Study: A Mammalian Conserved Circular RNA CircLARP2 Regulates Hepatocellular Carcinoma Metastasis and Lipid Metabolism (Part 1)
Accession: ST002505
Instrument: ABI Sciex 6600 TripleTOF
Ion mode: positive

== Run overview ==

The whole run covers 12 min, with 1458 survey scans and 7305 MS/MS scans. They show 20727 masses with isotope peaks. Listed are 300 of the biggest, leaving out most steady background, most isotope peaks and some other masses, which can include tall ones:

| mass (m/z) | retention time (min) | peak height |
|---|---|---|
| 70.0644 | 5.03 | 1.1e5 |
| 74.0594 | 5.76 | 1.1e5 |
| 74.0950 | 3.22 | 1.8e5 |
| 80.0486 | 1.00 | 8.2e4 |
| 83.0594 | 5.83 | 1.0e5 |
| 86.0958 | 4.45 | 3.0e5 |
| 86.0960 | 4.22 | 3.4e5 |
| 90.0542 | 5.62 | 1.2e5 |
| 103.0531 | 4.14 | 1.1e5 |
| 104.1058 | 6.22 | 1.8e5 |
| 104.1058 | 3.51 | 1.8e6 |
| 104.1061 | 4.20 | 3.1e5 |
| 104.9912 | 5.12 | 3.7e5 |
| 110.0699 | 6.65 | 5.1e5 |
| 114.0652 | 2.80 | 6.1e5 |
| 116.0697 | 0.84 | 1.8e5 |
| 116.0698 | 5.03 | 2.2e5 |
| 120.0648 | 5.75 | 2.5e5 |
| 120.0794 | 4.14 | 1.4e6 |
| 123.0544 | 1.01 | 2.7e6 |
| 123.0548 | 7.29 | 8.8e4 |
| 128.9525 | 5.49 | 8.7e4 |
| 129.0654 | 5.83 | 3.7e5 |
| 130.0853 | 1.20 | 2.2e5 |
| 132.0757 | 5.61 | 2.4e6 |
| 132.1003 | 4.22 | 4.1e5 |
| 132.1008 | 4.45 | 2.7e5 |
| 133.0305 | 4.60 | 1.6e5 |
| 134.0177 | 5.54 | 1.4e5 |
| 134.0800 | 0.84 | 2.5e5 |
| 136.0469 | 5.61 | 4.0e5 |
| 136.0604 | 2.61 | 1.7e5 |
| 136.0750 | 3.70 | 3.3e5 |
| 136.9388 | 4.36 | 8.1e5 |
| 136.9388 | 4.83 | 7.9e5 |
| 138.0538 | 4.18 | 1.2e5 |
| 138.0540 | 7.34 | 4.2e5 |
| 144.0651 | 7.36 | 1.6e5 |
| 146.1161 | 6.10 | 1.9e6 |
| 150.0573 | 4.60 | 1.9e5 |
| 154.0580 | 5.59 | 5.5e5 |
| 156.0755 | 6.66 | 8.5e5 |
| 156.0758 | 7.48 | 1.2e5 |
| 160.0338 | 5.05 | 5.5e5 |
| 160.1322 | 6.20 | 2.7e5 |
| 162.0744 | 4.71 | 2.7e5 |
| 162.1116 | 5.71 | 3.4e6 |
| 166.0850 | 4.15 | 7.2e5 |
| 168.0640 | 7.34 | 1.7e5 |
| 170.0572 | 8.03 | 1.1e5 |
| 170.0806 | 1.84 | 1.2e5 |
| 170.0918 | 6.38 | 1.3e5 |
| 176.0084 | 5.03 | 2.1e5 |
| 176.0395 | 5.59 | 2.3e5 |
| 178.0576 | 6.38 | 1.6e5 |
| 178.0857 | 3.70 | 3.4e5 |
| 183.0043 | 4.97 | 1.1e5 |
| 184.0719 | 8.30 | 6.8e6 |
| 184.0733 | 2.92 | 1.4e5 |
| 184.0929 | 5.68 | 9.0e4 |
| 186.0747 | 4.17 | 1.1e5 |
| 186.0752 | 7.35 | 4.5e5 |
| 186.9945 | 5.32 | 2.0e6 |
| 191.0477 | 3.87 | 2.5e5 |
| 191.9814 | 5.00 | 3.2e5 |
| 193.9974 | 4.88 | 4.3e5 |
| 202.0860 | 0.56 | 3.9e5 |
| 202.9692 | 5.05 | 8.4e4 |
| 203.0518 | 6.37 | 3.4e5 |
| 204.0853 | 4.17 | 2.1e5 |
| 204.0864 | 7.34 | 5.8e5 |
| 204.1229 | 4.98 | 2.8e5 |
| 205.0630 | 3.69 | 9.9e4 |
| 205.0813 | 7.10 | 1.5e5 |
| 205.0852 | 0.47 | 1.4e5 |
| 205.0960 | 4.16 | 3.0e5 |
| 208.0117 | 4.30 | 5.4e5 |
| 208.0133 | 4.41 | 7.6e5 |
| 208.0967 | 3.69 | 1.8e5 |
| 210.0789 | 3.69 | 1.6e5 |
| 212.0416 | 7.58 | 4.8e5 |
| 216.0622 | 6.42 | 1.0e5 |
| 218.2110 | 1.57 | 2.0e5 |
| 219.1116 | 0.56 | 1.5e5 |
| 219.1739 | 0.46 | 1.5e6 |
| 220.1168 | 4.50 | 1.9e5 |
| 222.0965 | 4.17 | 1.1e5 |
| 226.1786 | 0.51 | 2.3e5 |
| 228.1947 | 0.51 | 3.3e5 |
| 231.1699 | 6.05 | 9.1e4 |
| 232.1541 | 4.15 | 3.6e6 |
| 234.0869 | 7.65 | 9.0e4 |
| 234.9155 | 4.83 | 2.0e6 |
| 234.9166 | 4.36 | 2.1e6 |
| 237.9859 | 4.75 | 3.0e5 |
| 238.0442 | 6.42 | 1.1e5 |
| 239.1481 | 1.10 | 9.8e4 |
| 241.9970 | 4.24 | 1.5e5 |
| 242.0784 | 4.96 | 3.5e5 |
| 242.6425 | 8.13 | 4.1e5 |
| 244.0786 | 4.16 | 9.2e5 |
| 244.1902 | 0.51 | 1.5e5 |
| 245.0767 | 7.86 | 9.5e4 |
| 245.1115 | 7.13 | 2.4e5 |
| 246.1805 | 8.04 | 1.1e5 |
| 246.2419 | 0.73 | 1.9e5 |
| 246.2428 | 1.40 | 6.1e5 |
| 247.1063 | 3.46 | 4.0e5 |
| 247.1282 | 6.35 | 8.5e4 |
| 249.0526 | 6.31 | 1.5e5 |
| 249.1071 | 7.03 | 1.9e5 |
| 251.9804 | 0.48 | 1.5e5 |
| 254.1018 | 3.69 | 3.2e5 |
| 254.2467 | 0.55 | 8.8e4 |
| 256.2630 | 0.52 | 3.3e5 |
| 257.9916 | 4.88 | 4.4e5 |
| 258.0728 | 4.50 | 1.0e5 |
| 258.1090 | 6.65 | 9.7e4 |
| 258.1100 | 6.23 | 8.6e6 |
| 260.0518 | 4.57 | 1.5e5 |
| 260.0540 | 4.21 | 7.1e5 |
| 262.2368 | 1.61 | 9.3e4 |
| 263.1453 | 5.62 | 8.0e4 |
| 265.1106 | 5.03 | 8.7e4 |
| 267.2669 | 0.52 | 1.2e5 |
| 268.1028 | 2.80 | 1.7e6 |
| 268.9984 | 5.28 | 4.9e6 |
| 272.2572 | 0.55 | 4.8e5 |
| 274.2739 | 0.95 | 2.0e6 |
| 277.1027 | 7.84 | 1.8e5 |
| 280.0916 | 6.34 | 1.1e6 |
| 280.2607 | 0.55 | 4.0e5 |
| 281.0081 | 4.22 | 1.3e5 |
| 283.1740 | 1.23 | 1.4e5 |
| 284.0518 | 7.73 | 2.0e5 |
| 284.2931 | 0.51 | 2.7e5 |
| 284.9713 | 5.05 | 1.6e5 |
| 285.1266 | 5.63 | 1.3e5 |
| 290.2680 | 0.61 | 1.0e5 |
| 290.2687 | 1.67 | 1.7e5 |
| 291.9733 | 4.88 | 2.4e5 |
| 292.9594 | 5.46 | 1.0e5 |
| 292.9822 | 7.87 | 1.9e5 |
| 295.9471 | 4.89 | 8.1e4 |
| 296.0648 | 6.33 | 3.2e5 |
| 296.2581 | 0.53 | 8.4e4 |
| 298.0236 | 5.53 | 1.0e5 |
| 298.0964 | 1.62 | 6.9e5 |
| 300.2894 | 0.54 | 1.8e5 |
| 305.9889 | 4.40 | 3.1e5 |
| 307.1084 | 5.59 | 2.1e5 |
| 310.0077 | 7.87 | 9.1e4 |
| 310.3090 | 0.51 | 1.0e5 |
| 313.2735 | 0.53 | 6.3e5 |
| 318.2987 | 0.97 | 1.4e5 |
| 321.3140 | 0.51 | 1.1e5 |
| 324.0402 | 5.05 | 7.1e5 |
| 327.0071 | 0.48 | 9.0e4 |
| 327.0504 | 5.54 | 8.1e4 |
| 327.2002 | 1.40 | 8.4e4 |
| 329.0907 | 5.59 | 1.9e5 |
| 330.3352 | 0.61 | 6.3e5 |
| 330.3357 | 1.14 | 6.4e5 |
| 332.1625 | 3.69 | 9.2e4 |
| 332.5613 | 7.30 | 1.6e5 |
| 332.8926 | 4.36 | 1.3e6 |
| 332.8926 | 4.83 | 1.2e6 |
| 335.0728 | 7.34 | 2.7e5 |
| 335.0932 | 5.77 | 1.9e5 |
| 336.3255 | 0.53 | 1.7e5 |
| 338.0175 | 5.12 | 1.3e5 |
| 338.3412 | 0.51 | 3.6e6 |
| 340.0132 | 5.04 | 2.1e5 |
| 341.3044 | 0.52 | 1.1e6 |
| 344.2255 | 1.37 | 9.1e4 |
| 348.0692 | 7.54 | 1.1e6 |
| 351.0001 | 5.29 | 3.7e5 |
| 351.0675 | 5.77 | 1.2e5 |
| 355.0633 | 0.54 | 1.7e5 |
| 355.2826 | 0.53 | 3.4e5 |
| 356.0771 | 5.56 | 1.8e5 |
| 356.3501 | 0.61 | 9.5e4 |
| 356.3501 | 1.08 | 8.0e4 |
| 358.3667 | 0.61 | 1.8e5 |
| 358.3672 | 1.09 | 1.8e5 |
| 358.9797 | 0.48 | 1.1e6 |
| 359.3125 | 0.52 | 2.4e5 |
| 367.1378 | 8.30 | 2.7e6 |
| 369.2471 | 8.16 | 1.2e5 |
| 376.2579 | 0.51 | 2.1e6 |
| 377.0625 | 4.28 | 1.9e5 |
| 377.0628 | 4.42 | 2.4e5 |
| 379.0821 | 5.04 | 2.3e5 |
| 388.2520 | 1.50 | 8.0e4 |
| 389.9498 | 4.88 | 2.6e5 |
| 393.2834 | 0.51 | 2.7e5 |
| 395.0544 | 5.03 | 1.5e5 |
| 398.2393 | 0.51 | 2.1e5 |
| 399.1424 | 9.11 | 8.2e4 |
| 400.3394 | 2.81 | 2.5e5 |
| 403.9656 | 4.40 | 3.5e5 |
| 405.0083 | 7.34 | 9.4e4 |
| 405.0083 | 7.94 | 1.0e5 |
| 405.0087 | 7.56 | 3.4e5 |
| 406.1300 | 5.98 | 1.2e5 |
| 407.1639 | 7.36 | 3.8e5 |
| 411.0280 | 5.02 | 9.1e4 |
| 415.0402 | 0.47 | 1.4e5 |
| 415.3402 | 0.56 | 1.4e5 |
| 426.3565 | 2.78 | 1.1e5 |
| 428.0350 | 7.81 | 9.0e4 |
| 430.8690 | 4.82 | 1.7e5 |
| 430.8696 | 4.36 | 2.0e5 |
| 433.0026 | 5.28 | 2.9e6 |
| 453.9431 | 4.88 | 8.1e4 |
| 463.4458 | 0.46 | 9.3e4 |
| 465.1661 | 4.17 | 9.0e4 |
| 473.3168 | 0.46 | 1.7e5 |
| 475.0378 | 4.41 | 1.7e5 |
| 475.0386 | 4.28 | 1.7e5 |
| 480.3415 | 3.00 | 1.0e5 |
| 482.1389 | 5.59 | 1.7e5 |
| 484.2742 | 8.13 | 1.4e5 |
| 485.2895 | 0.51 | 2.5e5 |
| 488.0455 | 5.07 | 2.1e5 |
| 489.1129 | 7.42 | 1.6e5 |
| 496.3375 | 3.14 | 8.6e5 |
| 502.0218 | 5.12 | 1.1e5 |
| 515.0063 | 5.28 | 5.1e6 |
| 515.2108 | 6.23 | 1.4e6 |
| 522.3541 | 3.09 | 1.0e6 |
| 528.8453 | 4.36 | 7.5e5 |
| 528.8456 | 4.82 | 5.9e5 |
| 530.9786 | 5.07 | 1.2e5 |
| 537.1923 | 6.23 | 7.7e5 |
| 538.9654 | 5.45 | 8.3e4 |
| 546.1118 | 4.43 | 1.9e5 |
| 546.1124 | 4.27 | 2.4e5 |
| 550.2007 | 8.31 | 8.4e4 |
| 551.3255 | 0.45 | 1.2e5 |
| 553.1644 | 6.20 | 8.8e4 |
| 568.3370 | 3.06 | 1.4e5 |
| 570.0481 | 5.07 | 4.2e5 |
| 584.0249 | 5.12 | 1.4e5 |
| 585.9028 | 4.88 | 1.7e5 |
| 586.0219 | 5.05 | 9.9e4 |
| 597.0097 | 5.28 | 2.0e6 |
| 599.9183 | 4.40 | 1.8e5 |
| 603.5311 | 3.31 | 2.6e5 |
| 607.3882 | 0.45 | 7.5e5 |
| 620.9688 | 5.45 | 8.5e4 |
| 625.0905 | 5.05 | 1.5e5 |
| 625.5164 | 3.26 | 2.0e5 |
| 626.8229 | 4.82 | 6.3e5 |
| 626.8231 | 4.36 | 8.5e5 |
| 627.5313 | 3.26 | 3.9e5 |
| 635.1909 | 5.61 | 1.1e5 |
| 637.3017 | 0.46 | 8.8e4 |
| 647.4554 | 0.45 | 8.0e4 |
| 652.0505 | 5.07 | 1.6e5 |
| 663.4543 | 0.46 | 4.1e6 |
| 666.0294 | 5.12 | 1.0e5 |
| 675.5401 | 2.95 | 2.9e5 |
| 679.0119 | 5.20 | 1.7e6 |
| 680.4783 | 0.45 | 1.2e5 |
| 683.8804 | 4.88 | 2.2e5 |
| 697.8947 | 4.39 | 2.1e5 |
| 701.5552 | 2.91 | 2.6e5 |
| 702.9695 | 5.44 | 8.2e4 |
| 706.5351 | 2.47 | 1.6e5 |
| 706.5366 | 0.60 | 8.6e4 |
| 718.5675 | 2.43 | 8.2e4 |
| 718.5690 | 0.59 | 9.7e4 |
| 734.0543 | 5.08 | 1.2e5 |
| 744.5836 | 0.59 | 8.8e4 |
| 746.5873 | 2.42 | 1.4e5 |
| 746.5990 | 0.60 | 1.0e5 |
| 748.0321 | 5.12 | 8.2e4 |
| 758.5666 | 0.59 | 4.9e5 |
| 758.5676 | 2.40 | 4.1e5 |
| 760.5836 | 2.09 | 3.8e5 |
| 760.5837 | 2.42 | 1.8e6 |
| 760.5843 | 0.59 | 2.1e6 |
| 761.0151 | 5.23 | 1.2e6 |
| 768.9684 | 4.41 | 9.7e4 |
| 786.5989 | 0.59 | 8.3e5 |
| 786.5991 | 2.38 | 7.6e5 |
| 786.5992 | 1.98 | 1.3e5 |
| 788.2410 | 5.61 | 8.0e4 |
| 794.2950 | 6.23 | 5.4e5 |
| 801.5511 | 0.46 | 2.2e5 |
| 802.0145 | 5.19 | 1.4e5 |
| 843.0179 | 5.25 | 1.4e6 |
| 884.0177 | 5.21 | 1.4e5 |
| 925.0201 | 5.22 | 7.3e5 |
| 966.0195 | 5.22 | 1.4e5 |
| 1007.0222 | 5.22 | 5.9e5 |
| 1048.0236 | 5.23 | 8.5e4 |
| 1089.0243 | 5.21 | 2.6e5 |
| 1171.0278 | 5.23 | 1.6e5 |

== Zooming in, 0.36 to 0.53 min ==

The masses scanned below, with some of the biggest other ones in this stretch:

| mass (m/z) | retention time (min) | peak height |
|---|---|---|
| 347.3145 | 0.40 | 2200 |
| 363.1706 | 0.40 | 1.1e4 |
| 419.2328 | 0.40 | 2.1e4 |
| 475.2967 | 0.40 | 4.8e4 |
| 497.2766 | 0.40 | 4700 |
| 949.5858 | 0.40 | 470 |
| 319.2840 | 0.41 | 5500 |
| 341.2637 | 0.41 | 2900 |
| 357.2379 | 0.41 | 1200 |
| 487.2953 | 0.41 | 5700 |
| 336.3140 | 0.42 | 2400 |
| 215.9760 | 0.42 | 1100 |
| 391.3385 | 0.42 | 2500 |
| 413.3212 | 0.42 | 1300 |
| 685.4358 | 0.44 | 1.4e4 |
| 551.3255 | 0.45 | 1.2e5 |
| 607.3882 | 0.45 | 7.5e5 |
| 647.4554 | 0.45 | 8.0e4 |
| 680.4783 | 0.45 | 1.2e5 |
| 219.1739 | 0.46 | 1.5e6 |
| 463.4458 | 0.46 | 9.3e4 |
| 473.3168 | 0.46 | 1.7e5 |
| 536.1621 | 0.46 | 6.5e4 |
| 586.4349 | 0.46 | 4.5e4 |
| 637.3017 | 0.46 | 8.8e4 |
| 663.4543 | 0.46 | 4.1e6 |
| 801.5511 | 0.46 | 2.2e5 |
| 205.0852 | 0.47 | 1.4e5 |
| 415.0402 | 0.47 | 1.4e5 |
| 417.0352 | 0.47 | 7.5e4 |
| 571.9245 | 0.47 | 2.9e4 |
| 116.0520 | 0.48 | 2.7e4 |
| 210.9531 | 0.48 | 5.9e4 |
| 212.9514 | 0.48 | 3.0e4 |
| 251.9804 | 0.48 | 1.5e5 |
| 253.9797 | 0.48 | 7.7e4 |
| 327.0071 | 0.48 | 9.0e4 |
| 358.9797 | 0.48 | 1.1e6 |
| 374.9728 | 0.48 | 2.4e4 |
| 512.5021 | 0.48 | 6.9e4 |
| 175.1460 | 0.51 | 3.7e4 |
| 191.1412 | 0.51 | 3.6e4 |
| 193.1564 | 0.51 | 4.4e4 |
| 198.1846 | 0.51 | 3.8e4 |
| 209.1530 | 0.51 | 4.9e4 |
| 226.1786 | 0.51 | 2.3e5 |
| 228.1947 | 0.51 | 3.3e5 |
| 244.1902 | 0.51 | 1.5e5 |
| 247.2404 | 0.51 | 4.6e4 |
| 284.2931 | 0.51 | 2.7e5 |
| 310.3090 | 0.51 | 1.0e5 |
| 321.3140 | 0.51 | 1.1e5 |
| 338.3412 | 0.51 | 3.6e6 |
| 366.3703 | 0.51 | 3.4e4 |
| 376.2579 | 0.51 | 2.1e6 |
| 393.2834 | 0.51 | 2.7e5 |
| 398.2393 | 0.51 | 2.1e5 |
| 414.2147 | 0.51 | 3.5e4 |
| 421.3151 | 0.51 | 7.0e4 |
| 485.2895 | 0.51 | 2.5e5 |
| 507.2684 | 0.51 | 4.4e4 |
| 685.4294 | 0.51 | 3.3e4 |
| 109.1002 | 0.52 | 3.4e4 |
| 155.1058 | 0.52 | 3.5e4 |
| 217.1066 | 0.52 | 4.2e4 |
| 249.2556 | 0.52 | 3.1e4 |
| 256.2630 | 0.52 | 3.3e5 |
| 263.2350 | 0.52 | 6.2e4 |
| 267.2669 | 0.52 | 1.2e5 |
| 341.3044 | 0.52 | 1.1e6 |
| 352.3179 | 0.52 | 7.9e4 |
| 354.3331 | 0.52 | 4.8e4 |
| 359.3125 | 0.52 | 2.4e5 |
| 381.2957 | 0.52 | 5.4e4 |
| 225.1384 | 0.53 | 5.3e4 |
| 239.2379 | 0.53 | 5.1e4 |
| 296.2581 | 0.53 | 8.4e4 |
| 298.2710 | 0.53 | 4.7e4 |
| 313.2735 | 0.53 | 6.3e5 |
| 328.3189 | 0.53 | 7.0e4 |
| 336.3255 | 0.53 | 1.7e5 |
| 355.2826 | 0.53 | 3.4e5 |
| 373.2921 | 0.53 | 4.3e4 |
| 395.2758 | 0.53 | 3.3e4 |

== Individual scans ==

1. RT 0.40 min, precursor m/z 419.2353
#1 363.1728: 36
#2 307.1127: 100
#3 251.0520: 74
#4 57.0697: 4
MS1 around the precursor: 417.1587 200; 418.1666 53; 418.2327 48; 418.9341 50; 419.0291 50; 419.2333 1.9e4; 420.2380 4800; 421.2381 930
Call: Ion formula C24H36O4P+; adduct and structure open. May be an in-source fragment. Much of the strong signal is not assigned to this ion.

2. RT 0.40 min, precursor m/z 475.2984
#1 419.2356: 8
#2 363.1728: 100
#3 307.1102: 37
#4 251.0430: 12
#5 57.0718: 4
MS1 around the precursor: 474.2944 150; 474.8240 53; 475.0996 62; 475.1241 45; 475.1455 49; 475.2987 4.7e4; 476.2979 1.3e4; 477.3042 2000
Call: Tentatively bis(2,4-ditert-butylphenyl) hydrogen phosphate, CC(C)(C)c1ccc(OP(=O)(O)Oc2ccc(C(C)(C)C)cc2C(C)(C)C)c(C(C)(C)C)c1 (C28H43O4P, [M+H]+). Class: Organic phosphoric acids and derivatives.
Ranked candidates for C28H43O4P [M+H]+: bis(2,4-ditert-butylphenyl) hydrogen phosphate, CC(C)(C)c1ccc(OP(=O)(O)Oc2ccc(C(C)(C)C)cc2C(C)(C)C)c(C(C)(C)C)c1, p=0.59 | none of these, p=0.41
Fragment ions: m/z 307.1102 C16H20O4P+ (loss of C12H24) | m/z 363.1728 C20H28O4P+ (loss of C8H16) | m/z 419.2356 C24H36O4P+ (loss of C4H8)

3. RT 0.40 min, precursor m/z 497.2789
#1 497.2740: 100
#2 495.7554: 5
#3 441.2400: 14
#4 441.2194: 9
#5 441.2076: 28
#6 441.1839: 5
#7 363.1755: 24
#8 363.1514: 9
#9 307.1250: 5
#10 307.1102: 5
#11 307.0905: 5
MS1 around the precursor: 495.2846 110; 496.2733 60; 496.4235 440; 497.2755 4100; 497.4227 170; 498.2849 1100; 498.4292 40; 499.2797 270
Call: Elutes with scan 2, and the two masses fit one molecule, C28H43O4P, as [M+H]+ there and [M+Na]+ here. The ion is then C28H43NaO4P+.

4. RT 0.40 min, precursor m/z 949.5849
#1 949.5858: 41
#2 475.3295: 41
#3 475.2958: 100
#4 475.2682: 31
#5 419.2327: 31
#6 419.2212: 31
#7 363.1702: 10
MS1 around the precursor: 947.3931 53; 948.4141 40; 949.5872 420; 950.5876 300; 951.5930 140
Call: Comes out with scan 2, and the two masses fit one molecule, C28H43O4P, as [M+H]+ there and [2M+H]+ here. The ion is then C56H87O8P2+.

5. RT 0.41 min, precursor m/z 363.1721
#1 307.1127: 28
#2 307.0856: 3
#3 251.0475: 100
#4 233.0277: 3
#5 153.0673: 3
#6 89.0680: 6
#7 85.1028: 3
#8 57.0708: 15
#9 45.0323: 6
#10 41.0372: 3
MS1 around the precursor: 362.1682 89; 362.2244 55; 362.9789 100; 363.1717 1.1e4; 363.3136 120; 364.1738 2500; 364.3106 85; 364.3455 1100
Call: Elutes with scan 2, whose fragments include this mass, so it may be a piece formed before the scan. Going by this scan only: C20H28O4P+; most likely C20H27O4P as [M+H]+. No structure assigned. Class: Organic phosphoric acids and derivatives.
Ranked candidates for C20H27O4P [M+H]+: bis(4-tert-butylphenyl) hydrogen phosphate, CC(C)(C)c1ccc(OP(=O)(O)Oc2ccc(C(C)(C)C)cc2)cc1, p=0.46 | bis(2-tert-butylphenyl) hydrogen phosphate, CC(C)(C)c1ccccc1OP(=O)(O)Oc1ccccc1C(C)(C)C, p=0.05 | none of these, p=0.49
Fragment ions: m/z 45.0323 C2H5O+ | m/z 57.0708 C4H9+ | m/z 251.0475 C12H12O4P+ (loss of C8H16)

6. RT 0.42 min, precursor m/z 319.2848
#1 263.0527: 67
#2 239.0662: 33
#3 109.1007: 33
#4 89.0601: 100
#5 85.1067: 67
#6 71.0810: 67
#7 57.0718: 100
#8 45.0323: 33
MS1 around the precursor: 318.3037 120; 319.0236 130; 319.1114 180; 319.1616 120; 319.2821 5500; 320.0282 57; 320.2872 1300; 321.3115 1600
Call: Ion formula C18H39O4+; adduct and structure open. This scan alone may not settle the call. Much of the strong signal is not assigned to this ion.

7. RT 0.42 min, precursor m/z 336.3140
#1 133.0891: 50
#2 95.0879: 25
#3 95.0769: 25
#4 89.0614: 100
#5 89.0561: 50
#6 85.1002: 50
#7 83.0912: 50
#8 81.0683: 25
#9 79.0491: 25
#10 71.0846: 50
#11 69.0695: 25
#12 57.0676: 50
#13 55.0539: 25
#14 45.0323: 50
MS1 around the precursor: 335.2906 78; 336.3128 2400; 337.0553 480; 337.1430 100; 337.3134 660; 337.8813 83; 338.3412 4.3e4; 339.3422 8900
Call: By mass alone: 85.1002 C6H13+, 71.0846 C5H11+, 69.0695 C5H9+, 55.0539 C4H7+, 45.0323 C2H5O+.

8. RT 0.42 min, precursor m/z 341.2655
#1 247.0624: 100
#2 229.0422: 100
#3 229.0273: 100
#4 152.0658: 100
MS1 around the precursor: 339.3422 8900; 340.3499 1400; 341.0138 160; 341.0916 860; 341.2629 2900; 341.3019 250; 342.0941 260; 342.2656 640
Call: Elutes with scan 6, and together they fit one molecule, C18H38O4, as [M+H]+ there and [M+Na]+ here. That would make the ion C18H38NaO4+.

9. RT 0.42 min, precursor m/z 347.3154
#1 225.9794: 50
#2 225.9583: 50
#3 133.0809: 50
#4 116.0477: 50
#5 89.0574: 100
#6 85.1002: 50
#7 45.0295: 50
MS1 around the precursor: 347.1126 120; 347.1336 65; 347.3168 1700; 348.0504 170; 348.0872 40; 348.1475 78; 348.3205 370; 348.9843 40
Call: Best ion formula, uncertain: C20H43O4+. Much of the strong signal is not assigned to this ion.

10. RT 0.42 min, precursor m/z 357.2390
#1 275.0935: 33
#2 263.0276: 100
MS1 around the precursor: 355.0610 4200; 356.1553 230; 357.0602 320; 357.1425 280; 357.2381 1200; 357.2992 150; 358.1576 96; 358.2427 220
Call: Elutes with scan 6, and together they fit one molecule, C18H38O4, as [M+H]+ there and [M+K]+ here. So this ion is probably C18H38KO4+.

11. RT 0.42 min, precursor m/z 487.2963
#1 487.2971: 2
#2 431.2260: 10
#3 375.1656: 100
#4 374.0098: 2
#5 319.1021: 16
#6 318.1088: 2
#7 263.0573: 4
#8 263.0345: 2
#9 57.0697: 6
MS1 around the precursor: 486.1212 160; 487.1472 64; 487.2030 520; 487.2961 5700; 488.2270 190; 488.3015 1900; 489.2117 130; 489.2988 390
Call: Best ion formula, uncertain: C29H41O6+. The selected precursor is its M+2 isotope peak.

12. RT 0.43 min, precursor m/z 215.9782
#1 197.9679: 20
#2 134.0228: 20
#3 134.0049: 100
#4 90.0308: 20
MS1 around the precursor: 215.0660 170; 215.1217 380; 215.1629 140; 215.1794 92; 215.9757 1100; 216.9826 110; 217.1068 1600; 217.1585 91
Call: Tentatively 2-Benzothiazolesulfonic acid, O=S(=O)(O)c1nc2ccccc2s1 (C7H5NO3S2, [M+H]+). Class: Benzothiazoles.
Ranked candidates for C7H5NO3S2 [M+H]+: 2-Benzothiazolesulfonic acid, O=S(=O)(O)c1nc2ccccc2s1, p=0.58 | none of these, p=0.42
Fragment ions: m/z 134.0049 C7H4NS+ (loss of H2O3S) | m/z 134.0228 C7H4NO2+ (loss of H2OS2) | m/z 197.9679 C7H4NO2S2+ (loss of H2O)

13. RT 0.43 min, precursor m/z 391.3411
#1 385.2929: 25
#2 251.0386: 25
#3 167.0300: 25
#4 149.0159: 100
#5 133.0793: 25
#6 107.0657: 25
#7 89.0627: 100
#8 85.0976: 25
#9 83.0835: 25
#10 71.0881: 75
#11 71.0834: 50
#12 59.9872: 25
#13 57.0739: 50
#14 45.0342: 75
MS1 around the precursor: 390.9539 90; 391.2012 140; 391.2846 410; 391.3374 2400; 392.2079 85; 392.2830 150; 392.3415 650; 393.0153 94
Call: Best ion formula, uncertain: C22H47O5+. This scan alone may not settle the call. Much of the strong signal is not assigned to this ion.

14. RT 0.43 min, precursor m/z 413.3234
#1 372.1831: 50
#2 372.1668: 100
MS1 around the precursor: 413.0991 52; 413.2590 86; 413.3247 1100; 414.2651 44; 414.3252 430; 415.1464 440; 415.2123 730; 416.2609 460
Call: Best ion formula, uncertain: C22H46NaO5+. Another ion of the same compound would help confirm this.

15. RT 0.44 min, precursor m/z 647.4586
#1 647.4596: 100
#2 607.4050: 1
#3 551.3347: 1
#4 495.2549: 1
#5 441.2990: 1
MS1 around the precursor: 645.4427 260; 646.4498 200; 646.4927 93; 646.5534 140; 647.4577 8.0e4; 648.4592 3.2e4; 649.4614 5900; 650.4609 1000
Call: Best ion formula, uncertain: C42H64O3P+.

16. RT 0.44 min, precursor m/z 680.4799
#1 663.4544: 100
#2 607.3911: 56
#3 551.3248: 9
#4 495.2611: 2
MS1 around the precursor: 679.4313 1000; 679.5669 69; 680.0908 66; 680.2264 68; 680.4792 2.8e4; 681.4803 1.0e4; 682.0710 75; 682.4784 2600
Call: [M+NH4]+ of C42H63O4P, probably Tris(2,4-di-tert-butylphenyl)phosphate, CC(C)(C)c1ccc(OP(=O)(Oc2ccc(C(C)(C)C)cc2C(C)(C)C)Oc2ccc(C(C)(C)C)cc2C(C)(C)C)c(C(C)(C)C)c1. Class: Organic phosphoric acids and derivatives.
Ranked candidates for C42H63O4P [M+NH4]+: Tris(2,4-di-tert-butylphenyl)phosphate, CC(C)(C)c1ccc(OP(=O)(Oc2ccc(C(C)(C)C)cc2C(C)(C)C)Oc2ccc(C(C)(C)C)cc2C(C)(C)C)c(C(C)(C)C)c1, p=0.73 | tris(3,5-ditert-butylphenyl) phosphate, CC(C)(C)c1cc(OP(=O)(Oc2cc(C(C)(C)C)cc(C(C)(C)C)c2)Oc2cc(C(C)(C)C)cc(C(C)(C)C)c2)cc(C(C)(C)C)c1, p=0.04 | none of these, p=0.23
Fragment ions: m/z 551.3248 C34H48O4P+ (loss of C8H19N) | m/z 607.3911 C38H56O4P+ (loss of C4H11N) | m/z 663.4544 C42H64O4P+ (loss of NH3)

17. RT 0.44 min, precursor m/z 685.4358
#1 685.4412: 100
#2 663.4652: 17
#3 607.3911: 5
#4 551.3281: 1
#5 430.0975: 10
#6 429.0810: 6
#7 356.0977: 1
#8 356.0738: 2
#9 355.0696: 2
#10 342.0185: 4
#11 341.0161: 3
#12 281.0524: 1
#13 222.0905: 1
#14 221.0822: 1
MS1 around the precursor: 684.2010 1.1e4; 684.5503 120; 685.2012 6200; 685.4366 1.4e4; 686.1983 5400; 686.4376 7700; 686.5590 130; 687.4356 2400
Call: Ion formula C42H63NaO4P+; adduct and structure open. Another ion of the same compound would help confirm this.

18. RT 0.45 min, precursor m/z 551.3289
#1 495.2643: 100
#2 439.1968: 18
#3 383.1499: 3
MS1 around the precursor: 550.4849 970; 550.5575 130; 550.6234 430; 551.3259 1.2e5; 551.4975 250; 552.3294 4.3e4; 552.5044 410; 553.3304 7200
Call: C34H48O4P+; most likely C34H47O4P as [M+H]+. No structure assigned.
Ranked candidates for C34H47O4P [M+H]+: bis(2,4-ditert-butylphenyl) phenyl phosphate, CC(C)(C)c1ccc(OP(=O)(Oc2ccccc2)Oc2ccc(C(C)(C)C)cc2C(C)(C)C)c(C(C)(C)C)c1, p=0.28 | CC(C)(C)c1ccc(OP(=O)(Oc2ccc(C(C)(C)C)cc2)Oc2ccc(C(C)(C)C)cc2C(C)(C)C)cc1 (in silico), p=0.03 | none of these, p=0.69
Fragment ions: m/z 495.2643 C30H40O4P+ (loss of C4H8)

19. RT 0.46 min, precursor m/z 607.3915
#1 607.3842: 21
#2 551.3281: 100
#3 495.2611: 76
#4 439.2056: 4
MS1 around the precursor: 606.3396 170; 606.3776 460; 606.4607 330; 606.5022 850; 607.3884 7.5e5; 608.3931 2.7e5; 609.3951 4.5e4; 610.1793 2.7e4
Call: C38H56O4P+; most likely C38H55O4P as [M+H]+. No structure assigned. This scan alone may not settle the call.
Ranked candidates for C38H55O4P [M+H]+: CC(C)(C)c1ccc(OP(=O)(Oc2ccc(C(C)(C)C)cc2C(C)(C)C)Oc2ccc(C(C)(C)C)cc2C(C)(C)C)cc1 (in silico), p=0.12 | none of these, p=0.88
Fragment ions: m/z 495.2611 C30H40O4P+ (loss of C8H16) | m/z 551.3281 C34H48O4P+ (loss of C4H8) | m/z 607.3842 C38H56O4P+ precursor

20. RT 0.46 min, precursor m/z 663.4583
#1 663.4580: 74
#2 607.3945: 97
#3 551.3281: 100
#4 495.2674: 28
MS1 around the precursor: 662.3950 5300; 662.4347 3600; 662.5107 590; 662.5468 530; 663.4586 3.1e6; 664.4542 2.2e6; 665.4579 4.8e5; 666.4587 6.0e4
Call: Elutes with scan 16, and the two masses fit one molecule, C42H63O4P, as [M+NH4]+ there and [M+H]+ here. [M+H]+ of C42H63O4P; a weak lead is Tris(2,4-di-tert-butylphenyl)phosphate, CC(C)(C)c1ccc(OP(=O)(Oc2ccc(C(C)(C)C)cc2C(C)(C)C)Oc2ccc(C(C)(C)C)cc2C(C)(C)C)c(C(C)(C)C)c1 or something close to it. Class: Organic phosphoric acids and derivatives.
Ranked candidates for C42H63O4P [M+H]+: Tris(2,4-di-tert-butylphenyl)phosphate, CC(C)(C)c1ccc(OP(=O)(Oc2ccc(C(C)(C)C)cc2C(C)(C)C)Oc2ccc(C(C)(C)C)cc2C(C)(C)C)c(C(C)(C)C)c1, p=0.30 | tris(3,4-ditert-butylphenyl) phosphate, CC(C)(C)c1ccc(OP(=O)(Oc2ccc(C(C)(C)C)c(C(C)(C)C)c2)Oc2ccc(C(C)(C)C)c(C(C)(C)C)c2)cc1C(C)(C)C, p=0.06 | tris(3,5-ditert-butylphenyl) phosphate, CC(C)(C)c1cc(OP(=O)(Oc2cc(C(C)(C)C)cc(C(C)(C)C)c2)Oc2cc(C(C)(C)C)cc(C(C)(C)C)c2)cc(C(C)(C)C)c1, p=0.05 | tris(2,6-ditert-butylphenyl) phosphate, CC(C)(C)c1cccc(C(C)(C)C)c1OP(=O)(Oc1c(C(C)(C)C)cccc1C(C)(C)C)Oc1c(C(C)(C)C)cccc1C(C)(C)C, p=0.05 | tris(2,5-ditert-butylphenyl) phosphate, CC(C)(C)c1ccc(C(C)(C)C)c(OP(=O)(Oc2cc(C(C)(C)C)ccc2C(C)(C)C)Oc2cc(C(C)(C)C)ccc2C(C)(C)C)c1, p=0.04 | none of these, p=0.50
Fragment ions: m/z 495.2674 C30H40O4P+ (loss of C12H24) | m/z 551.3281 C34H48O4P+ (loss of C8H16) | m/z 607.3945 C38H56O4P+ (loss of C4H8) | m/z 663.4580 C42H64O4P+ precursor

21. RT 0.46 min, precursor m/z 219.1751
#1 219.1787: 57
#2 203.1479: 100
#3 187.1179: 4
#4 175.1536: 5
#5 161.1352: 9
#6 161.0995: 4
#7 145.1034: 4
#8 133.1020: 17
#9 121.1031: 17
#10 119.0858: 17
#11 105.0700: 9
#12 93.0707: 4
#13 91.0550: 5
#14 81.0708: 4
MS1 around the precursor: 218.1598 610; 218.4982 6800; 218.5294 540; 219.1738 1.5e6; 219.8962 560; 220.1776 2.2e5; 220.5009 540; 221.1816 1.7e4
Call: By mass alone: 133.1020 C10H13+, 119.0858 C9H11+, 105.0700 C8H9+.

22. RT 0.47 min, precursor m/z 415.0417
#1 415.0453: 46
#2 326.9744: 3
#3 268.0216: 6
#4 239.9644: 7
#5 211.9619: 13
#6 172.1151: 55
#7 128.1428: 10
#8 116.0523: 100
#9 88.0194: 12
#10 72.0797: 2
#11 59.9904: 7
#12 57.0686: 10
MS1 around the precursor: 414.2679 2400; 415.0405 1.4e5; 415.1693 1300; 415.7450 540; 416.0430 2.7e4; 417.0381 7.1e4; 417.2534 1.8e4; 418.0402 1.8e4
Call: Losses from the precursor: C8H13NO5 to 211.9619. By mass alone: 128.1428 C8H18N+, 57.0686 C4H9+.

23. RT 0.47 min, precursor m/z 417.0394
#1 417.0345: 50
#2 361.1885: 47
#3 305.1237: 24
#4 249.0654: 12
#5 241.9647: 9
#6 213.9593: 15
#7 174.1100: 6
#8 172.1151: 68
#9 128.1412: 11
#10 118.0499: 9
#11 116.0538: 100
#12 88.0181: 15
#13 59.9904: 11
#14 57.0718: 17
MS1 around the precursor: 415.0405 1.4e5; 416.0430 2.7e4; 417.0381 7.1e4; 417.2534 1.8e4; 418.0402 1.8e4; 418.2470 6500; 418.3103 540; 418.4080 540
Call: Losses from the precursor: C8H13NO5 to 213.9593. By mass alone: 118.0499 C4H8NO3+.

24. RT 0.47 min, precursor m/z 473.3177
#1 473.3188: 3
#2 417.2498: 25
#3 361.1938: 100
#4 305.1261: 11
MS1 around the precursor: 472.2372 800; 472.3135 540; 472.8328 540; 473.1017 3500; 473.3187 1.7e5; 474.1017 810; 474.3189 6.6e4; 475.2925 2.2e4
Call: Best ion formula, uncertain: C29H46O3P+. Class: Benzene and substituted derivatives.
Fragment ions: m/z 361.1938 C21H30O3P+ (loss of C8H16) | m/z 473.3188 C29H46O3P+ precursor

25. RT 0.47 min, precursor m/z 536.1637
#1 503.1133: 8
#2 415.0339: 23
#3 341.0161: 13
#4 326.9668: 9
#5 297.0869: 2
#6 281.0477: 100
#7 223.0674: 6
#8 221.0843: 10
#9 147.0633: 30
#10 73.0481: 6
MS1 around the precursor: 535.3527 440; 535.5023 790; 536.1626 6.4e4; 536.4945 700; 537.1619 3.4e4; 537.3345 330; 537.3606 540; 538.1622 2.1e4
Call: Reads as siloxane background ion.

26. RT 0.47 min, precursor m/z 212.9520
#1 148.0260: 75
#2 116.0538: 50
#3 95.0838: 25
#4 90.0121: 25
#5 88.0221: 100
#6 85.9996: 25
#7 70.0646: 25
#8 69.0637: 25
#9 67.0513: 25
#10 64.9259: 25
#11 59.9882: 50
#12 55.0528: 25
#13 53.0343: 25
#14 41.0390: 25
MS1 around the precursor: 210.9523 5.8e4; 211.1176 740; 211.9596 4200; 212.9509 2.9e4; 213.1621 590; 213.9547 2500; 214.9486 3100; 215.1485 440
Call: Unassigned.

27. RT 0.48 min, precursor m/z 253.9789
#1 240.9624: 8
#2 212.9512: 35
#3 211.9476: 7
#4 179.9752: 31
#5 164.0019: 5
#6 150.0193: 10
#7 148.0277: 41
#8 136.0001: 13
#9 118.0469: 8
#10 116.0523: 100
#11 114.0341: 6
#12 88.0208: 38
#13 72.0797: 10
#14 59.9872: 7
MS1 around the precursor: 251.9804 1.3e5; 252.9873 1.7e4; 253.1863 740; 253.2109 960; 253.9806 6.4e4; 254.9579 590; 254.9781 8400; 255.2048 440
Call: Tentative formulas, best first: C8H10Cl2NO2S+ 0.23.

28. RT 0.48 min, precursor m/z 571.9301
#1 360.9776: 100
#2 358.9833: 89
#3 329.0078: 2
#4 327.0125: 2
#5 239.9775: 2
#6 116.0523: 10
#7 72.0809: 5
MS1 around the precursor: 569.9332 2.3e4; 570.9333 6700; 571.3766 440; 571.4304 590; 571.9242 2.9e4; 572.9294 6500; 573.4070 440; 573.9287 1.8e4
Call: Reads as inorganic or metal-containing ion.

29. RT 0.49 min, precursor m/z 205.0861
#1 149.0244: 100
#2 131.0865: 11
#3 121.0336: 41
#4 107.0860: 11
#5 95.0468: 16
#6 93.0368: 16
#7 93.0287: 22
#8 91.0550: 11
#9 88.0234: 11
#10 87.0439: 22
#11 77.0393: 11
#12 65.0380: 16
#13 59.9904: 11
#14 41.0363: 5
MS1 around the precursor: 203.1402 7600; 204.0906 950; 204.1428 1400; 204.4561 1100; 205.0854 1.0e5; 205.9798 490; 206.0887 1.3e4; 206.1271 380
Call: Best ion formula, uncertain: C12H13O3+.
Ranked candidates for C12H14O4 [M+H-H2O]+: Monobutyl phthalate, CCCCOC(=O)c1ccccc1C(=O)O, p=0.26 | none of these, p=0.74
Fragment ions: m/z 65.0380 C5H5+ (loss of C7H8O3) | m/z 77.0393 C6H5+ (loss of C6H8O3) | m/z 87.0439 C4H7O2+ (loss of C8H6O) | m/z 91.0550 C7H7+ (loss of C5H6O3) | m/z 107.0860 C8H11+ (loss of C4H2O3) | m/z 131.0865 C10H11+ (loss of C2H2O3) | m/z 149.0244 C8H5O3+ (loss of C4H8)

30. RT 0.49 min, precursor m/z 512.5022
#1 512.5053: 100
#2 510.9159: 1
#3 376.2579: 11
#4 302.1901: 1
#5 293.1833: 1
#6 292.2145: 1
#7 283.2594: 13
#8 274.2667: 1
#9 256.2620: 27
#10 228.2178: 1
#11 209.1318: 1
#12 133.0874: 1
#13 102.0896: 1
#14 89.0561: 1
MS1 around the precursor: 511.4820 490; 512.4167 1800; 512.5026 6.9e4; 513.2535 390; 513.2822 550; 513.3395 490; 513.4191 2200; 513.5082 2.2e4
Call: Ion formula C32H66NO3+; adduct and structure open. This scan alone may not settle the call.
Fragment ions: m/z 256.2620 C16H34NO+ | m/z 512.5053 C32H66NO3+ precursor

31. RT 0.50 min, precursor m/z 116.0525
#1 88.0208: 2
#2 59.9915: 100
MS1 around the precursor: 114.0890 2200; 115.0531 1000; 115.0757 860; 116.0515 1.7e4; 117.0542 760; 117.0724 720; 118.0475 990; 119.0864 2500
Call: Best ion formula, uncertain: C5H10NS+.
Ranked candidates for C5H9NS [M+H]+: Butyl isothiocyanate, CCCCN=C=S, p=0.14 | 2-isothiocyanatobutane, CCC(C)N=C=S, p=0.12 | 3-methylbut-3-enethioamide, C=C(C)CC(N)=S, p=0.05 | Isobutyl isothiocyanate, CC(C)CN=C=S, p=0.04 | none of these, p=0.65
Fragment ions: m/z 59.9915 CH2NS+ (loss of C4H8)

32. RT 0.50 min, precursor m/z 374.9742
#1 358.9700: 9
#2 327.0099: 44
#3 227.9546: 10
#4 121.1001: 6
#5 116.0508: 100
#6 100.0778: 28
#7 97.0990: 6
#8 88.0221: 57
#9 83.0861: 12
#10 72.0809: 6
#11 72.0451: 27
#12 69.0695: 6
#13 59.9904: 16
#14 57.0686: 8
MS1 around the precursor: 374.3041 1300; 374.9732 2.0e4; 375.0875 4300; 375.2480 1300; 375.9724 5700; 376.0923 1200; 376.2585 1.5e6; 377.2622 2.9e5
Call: By mass alone: 83.0861 C6H11+, 72.0809 C4H10N+, 72.0451 C3H6NO+, 69.0695 C5H9+, 57.0686 C4H9+.

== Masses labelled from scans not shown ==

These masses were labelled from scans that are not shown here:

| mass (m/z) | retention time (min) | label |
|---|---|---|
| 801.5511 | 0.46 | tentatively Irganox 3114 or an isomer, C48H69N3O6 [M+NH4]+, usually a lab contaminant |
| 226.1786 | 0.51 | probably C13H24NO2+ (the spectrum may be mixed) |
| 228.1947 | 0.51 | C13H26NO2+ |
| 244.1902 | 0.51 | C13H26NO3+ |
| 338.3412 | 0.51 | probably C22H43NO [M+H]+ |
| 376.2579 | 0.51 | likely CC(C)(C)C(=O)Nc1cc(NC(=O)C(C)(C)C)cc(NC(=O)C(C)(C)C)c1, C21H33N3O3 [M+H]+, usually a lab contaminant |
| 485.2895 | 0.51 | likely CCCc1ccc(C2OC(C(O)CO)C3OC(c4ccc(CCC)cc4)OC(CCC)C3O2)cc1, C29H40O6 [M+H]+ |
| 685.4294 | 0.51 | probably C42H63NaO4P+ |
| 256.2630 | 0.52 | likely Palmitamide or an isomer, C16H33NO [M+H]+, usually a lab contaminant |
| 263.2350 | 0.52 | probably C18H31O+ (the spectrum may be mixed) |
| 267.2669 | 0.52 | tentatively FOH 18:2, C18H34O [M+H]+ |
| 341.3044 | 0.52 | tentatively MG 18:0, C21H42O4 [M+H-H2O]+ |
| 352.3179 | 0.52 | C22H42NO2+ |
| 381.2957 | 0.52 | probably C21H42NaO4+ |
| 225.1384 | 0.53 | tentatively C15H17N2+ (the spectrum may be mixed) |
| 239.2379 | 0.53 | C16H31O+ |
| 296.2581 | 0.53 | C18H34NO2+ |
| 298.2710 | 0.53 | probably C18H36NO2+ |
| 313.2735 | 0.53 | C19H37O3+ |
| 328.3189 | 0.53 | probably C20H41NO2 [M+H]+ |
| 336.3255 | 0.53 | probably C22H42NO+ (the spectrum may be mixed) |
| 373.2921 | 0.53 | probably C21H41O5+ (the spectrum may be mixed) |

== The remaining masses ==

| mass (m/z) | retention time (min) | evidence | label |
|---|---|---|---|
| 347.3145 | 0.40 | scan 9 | tentatively C20H43O4+ (the spectrum may be mixed) |
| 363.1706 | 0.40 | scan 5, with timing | C20H28O4P+, probably an in-source fragment of the molecule that gives 475.2967 (C28H43O4P), usually a lab contaminant |
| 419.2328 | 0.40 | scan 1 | probably C24H36O4P+ (the spectrum may be mixed) |
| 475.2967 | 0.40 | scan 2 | tentatively bis(2,4-ditert-butylphenyl) hydrogen phosphate, C28H43O4P [M+H]+, usually a lab contaminant |
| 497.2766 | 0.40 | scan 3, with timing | probably [M+Na]+ of the molecule that gives 475.2967 (C28H43O4P), usually a lab contaminant |
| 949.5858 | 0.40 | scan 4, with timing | probably [2M+H]+ of the molecule that gives 475.2967 (C28H43O4P), usually a lab contaminant |
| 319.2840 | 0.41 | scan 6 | probably C18H39O4+ (the spectrum may be mixed), which with 341.2637 and 357.2379 fits [M+H]+ of C18H38O4 |
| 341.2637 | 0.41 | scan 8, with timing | probably [M+Na]+ of the molecule that gives 319.2840 (C18H38O4) |
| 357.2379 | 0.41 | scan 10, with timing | probably [M+K]+ of the molecule that gives 319.2840 (C18H38O4) |
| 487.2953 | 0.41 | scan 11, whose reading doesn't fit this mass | unknown |
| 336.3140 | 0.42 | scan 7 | unknown |
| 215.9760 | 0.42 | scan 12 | tentatively 2-Benzothiazolesulfonic acid, C7H5NO3S2 [M+H]+, usually a lab contaminant |
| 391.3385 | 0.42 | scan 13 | tentatively C22H47O5+ (the spectrum may be mixed) |
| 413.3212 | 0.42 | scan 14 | tentatively C22H46NaO5+ |
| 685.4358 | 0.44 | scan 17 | probably C42H63NaO4P+ |
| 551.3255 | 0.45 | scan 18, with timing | C34H48O4P+, probably an in-source fragment of the molecule that gives 607.3882 (C38H55O4P) |
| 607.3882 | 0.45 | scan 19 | probably C38H55O4P [M+H]+ |
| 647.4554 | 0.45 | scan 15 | tentatively C42H64O3P+ |
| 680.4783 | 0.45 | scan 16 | likely Tris(2,4-di-tert-butylphenyl)phosphate, C42H63O4P [M+NH4]+, usually a lab contaminant |
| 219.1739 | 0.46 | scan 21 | unknown |
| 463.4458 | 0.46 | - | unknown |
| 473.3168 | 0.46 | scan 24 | tentatively C29H46O3P+ |
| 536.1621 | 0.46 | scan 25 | probably a siloxane background ion |
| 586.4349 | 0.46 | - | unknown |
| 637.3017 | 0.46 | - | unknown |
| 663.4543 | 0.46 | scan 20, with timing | probably [M+H]+ of the molecule that gives 680.4783 (likely Tris(2,4-di-tert-butylphenyl)phosphate), usually a lab contaminant |
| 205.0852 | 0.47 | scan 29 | tentatively C12H13O3+ |
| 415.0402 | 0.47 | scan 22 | unknown |
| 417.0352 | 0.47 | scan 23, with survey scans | probably an isotope peak of 415.0402 |
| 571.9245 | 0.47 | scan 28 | probably an inorganic or metal-containing ion |
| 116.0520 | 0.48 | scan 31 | tentatively C5H10NS+ |
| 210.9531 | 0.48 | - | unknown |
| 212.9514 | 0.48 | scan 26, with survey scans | probably an isotope peak of 210.9531 |
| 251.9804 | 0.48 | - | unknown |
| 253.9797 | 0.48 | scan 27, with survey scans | probably an isotope peak of 251.9804 |
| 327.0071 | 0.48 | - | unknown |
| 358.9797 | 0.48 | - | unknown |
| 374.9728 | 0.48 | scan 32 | unknown |
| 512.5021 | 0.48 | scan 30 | probably C32H66NO3+ |
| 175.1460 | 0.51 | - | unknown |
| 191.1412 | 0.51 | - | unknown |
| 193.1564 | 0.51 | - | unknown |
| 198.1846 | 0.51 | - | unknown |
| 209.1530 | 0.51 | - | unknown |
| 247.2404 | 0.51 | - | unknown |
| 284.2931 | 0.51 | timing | probably [M+NH4]+ of the molecule that gives 267.2669 (tentatively FOH 18:2) |
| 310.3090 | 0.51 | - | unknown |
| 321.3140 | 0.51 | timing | probably [M+H-NH3]+ of the molecule that gives 338.3412 (C22H43NO) |
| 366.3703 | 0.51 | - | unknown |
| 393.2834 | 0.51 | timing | probably [M+NH4]+ of the molecule that gives 376.2579 (C21H33N3O3), usually a lab contaminant |
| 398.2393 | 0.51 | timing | probably [M+Na]+ of the molecule that gives 376.2579 (C21H33N3O3), usually a lab contaminant |
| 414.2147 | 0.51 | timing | probably [M+K]+ of the molecule that gives 376.2579 (C21H33N3O3), usually a lab contaminant |
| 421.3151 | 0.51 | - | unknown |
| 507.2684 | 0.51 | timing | probably [M+Na]+ of the molecule that gives 485.2895 (C29H40O6) |
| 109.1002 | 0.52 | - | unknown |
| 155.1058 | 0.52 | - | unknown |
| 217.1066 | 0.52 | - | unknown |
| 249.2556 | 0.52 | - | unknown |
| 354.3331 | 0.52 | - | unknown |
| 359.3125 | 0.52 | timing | probably [M+H]+ of the molecule that gives 341.3044 (tentatively MG 18:0) |
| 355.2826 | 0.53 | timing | probably [M+H-H2O]+ of the molecule that gives 373.2921 (C21H40O5) |
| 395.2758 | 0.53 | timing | probably [M+Na]+ of the molecule that gives 373.2921 (C21H40O5) |

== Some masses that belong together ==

- At 0.40 min, 4 masses probably come from one molecule, tentatively bis(2,4-ditert-butylphenyl) hydrogen phosphate (C28H43O4P), usually a lab contaminant: 475.2967 [M+H]+, 497.2766 [M+Na]+, 949.5858 [2M+H]+ and 363.1706 fragment.
- At 0.41 min, 3 masses probably come from one molecule, C18H38O4: 319.2840 [M+H]+, 341.2637 [M+Na]+ and 357.2379 [M+K]+.
- At 0.45 min, 2 masses probably come from one molecule, likely Tris(2,4-di-tert-butylphenyl)phosphate (C42H63O4P), usually a lab contaminant: 680.4783 [M+NH4]+ and 663.4543 [M+H]+.
- At 0.45 min, 2 masses probably come from one molecule, C38H55O4P: 607.3882 [M+H]+ and 551.3255 fragment.
- At 0.51 min, 4 masses probably come from one molecule, likely CC(C)(C)C(=O)Nc1cc(NC(=O)C(C)(C)C)cc(NC(=O)C(C)(C)C)c1 (C21H33N3O3), usually a lab contaminant: 376.2579 [M+H]+, 398.2393 [M+Na]+, 393.2834 [M+NH4]+ and 414.2147 [M+K]+.
- At 0.51 min, 2 masses probably come from one molecule, likely CCCc1ccc(C2OC(C(O)CO)C3OC(c4ccc(CCC)cc4)OC(CCC)C3O2)cc1 (C29H40O6): 485.2895 [M+H]+ and 507.2684 [M+Na]+.
- At 0.51 min, 2 masses probably come from one molecule, C22H43NO: 338.3412 [M+H]+ and 321.3140 [M+H-NH3]+.
- At 0.52 min, 2 masses probably come from one molecule, tentatively FOH 18:2 (C18H34O): 267.2669 [M+H]+ and 284.2931 [M+NH4]+.
- At 0.52 min, 2 masses probably come from one molecule, tentatively MG 18:0 (C21H42O4): 341.3044 [M+H-H2O]+ and 359.3125 [M+H]+.
- At 0.53 min, 3 masses probably come from one molecule, C21H40O5: 373.2921 [M+H]+, 395.2758 [M+Na]+ and 355.2826 [M+H-H2O]+.